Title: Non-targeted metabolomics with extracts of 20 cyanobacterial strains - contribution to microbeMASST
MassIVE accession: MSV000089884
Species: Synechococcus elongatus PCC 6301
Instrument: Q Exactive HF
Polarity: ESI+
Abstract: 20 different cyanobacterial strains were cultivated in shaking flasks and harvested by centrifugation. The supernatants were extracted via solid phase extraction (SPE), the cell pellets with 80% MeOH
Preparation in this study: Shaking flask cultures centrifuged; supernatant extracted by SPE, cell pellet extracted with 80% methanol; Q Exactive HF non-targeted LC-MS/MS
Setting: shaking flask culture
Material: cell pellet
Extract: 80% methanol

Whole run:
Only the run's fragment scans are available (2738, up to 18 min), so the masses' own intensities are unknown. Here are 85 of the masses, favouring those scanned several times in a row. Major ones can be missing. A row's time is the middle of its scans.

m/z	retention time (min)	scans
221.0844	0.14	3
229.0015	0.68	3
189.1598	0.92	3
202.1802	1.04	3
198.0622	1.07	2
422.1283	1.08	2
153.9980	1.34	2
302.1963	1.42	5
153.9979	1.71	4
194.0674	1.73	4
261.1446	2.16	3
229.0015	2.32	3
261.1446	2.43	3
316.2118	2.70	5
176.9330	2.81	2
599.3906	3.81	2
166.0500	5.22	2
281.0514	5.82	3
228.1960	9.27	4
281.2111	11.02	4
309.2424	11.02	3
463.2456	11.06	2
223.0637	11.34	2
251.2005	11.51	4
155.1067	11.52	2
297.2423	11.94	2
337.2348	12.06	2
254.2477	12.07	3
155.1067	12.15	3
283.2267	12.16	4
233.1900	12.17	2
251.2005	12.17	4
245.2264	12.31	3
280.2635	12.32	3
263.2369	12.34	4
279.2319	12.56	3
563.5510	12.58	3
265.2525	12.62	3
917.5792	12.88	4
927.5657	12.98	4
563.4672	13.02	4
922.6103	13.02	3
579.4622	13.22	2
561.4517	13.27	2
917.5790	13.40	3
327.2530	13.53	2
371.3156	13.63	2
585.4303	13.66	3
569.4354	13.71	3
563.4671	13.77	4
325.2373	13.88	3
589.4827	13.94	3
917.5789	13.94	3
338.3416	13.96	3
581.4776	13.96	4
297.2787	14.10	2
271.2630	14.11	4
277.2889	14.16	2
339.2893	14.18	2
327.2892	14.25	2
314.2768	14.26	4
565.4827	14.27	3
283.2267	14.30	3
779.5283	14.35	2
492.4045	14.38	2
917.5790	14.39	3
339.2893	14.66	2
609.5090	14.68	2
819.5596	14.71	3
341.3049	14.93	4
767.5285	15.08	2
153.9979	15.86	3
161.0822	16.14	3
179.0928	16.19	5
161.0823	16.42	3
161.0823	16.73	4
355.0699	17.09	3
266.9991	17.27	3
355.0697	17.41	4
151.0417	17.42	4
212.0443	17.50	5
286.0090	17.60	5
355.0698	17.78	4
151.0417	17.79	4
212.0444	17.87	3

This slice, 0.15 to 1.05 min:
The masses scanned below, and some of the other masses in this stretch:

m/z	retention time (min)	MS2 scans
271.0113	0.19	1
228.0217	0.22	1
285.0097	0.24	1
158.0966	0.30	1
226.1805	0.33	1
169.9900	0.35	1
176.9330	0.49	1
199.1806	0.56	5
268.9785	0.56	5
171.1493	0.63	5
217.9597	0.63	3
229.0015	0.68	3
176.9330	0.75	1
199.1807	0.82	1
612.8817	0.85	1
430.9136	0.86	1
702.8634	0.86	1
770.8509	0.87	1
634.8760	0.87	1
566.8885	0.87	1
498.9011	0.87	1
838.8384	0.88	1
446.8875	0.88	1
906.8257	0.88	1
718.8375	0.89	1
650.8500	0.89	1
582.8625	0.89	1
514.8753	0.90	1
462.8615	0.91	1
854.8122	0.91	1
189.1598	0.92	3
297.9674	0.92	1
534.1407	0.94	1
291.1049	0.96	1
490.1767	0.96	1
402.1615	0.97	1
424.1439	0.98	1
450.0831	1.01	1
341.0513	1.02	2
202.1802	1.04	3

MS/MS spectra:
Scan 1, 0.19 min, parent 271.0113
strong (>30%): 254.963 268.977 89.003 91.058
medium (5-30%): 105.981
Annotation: Reads as inorganic or metal-containing ion.

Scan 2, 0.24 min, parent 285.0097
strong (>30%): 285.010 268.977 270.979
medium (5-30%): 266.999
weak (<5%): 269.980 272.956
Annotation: Reads as inorganic or metal-containing ion.

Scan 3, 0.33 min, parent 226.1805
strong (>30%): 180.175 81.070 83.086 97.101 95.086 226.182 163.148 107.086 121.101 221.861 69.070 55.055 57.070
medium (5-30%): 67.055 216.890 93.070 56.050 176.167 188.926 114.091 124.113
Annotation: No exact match. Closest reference: FA 13:1;O2 ([M+H-H2O]+ 227.1642), shifted by -0.9840 (+HN -O). That gives C13H24NO2+. Probably O replaced by NH (such as acid to amide); the site is not known. The link is tentative.
Fragment ions: 55.055 = C4H7+; 56.050 = C3H6N+; 57.070 = C4H9+; 67.055 = C5H7+; 69.070 = C5H9+; 81.070 = C6H9+; 83.086 = C6H11+; 93.070 = C7H9+; 95.086 = C7H11+; 97.101 = C7H13+; 107.086 = C8H11+; 114.091 = C6H12NO+; 121.101 = C9H13+; 124.113 = C8H14N+; 180.175 = C12H22N+; 226.182 = precursor

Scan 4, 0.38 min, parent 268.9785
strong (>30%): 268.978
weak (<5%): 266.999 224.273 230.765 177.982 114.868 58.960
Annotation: Reads as inorganic or metal-containing ion.

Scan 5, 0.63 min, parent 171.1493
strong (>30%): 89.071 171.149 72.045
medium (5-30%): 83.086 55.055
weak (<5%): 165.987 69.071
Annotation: Likely formula C9H18N2O ([M+H]+, ion C9H19N2O+).
Fragment ions: 55.055 = C4H7+; 72.045 = C3H6NO+; 83.086 = C6H11+; 89.071 = C3H9N2O+; 171.149 = precursor
Candidates for C9H18N2O [M+H]+, with the chance of each: 3-Cyclohexyl-1,1-dimethylurea, CN(C)C(=O)NC1CCCCC1 0.28; other 0.72

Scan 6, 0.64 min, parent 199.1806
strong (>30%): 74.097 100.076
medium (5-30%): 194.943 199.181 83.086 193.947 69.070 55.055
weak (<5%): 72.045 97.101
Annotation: Likely formula C11H22N2O ([M+H]+, ion C11H23N2O+). Likely class: Organic carbonic acids and derivatives.
Fragment ions: 55.055 = C4H7+; 69.070 = C5H9+; 72.045 = C3H6NO+; 74.097 = C4H12N+; 83.086 = C6H11+; 100.076 = C5H10NO+; 199.181 = precursor
Candidates for C11H22N2O [M+H]+, with the chance of each: 3-cyclohexyl-1,1-diethylurea, CCN(CC)C(=O)NC1CCCCC1 0.20; other 0.80

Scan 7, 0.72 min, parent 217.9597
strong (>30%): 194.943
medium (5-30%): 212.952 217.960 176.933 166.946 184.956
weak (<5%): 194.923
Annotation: Reads as inorganic or metal-containing ion.

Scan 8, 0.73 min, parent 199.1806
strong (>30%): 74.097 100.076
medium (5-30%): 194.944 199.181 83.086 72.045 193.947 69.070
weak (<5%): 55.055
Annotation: Likely formula C11H22N2O ([M+H]+, ion C11H23N2O+). Likely class: Organic carbonic acids and derivatives.
Fragment ions: 55.055 = C4H7+; 69.070 = C5H9+; 72.045 = C3H6NO+; 74.097 = C4H12N+; 83.086 = C6H11+; 100.076 = C5H10NO+; 199.181 = precursor
Candidates for C11H22N2O [M+H]+, with the chance of each: 3-cyclohexyl-1,1-diethylurea, CCN(CC)C(=O)NC1CCCCC1 0.20; other 0.80

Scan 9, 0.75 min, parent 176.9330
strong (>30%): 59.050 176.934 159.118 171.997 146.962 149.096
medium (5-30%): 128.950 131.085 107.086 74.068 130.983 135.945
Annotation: No annotation.

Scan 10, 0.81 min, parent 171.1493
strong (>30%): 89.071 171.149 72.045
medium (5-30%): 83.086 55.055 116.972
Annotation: Likely formula C9H18N2O ([M+H]+, ion C9H19N2O+).
Fragment ions: 55.055 = C4H7+; 72.045 = C3H6NO+; 83.086 = C6H11+; 89.071 = C3H9N2O+; 171.149 = precursor
Candidates for C9H18N2O [M+H]+, with the chance of each: 3-Cyclohexyl-1,1-dimethylurea, CN(C)C(=O)NC1CCCCC1 0.28; other 0.72

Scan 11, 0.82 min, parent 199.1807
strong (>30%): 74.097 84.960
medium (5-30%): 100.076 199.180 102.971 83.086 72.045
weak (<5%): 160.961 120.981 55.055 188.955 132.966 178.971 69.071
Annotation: Likely formula C11H22N2O ([M+H]+, ion C11H23N2O+).
Fragment ions: 72.045 = C3H6NO+; 74.097 = C4H12N+; 83.086 = C6H11+; 100.076 = C5H10NO+; 199.180 = precursor
Candidates for C11H22N2O [M+H]+, with the chance of each: 3-cyclohexyl-1,1-diethylurea, CCN(CC)C(=O)NC1CCCCC1 0.34; other 0.66

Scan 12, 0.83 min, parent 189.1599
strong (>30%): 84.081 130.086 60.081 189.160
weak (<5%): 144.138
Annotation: Ion formula C9H21N2O2+; adduct and structure open.
Fragment ions: 60.081 = C3H10N+; 84.081 = C5H10N+; 130.086 = C6H12NO2+; 189.160 = precursor

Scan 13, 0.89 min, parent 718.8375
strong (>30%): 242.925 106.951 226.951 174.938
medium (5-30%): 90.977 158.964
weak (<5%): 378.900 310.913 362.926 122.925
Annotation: Likely salt cluster ion: C10H10O20Na10K+.

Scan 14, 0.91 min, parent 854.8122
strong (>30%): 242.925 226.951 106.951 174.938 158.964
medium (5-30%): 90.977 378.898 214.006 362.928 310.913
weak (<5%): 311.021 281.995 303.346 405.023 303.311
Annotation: Likely salt cluster ion: C12H12O24Na12K+.

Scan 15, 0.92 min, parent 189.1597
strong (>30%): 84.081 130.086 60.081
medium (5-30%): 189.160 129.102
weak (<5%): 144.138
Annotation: Ion formula C9H21N2O2+; adduct and structure open.
Fragment ions: 60.081 = C3H10N+; 84.081 = C5H10N+; 129.102 = C6H13N2O+; 130.086 = C6H12NO2+; 189.160 = precursor

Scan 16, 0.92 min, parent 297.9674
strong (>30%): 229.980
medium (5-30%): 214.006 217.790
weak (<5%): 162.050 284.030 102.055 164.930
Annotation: Likely salt cluster ion: C6H8NO6Na3K+.

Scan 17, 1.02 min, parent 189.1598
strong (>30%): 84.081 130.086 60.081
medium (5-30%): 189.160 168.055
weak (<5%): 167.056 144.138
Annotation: Ion formula C9H21N2O2+; adduct and structure open. Likely class: Carboxylic acids and derivatives.
Fragment ions: 60.081 = C3H10N+; 84.081 = C5H10N+; 130.086 = C6H12NO2+; 189.160 = precursor

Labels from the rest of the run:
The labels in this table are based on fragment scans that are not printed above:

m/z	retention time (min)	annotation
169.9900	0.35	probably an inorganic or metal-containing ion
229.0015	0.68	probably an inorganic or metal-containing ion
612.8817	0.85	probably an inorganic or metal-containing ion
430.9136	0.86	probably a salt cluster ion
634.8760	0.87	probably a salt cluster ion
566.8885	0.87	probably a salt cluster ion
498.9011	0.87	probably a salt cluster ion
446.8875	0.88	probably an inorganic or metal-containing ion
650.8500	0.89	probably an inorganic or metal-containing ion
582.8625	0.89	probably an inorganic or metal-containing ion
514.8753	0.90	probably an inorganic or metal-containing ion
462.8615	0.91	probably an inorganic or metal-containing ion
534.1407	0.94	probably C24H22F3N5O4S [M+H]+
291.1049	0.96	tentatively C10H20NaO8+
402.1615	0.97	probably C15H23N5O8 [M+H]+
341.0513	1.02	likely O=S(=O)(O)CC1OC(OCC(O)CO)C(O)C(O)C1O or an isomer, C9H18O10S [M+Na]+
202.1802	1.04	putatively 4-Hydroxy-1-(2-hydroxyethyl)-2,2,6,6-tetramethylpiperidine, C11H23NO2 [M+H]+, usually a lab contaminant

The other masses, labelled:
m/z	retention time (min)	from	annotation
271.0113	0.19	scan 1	probably an inorganic or metal-containing ion
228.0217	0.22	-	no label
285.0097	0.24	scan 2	probably an inorganic or metal-containing ion
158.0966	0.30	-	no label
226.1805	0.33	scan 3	C13H24NO2+
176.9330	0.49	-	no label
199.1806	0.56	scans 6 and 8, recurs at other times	probably C11H22N2O [M+H]+ (perhaps background, or a peak's tail)
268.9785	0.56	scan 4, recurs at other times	probably an inorganic or metal-containing ion (perhaps background, or a peak's tail)
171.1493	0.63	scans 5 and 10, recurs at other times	probably C9H18N2O [M+H]+ (perhaps background, or a peak's tail)
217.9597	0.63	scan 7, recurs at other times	probably an inorganic or metal-containing ion (perhaps background, or a peak's tail)
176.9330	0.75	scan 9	no label
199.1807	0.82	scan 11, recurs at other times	probably C11H22N2O [M+H]+ (perhaps background, or a peak's tail)
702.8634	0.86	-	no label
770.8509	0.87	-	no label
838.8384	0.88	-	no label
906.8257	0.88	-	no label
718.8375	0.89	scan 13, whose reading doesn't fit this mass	no label
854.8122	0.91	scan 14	probably a salt cluster ion
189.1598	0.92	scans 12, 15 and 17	C9H21N2O2+
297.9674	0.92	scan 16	probably a salt cluster ion
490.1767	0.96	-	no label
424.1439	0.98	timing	probably [M+Na]+ of the molecule that gives 402.1615 (C15H23N5O8)
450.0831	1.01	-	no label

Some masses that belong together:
- At 0.97 min, 2 masses probably come from one molecule, C15H23N5O8: 402.1615 [M+H]+ and 424.1439 [M+Na]+.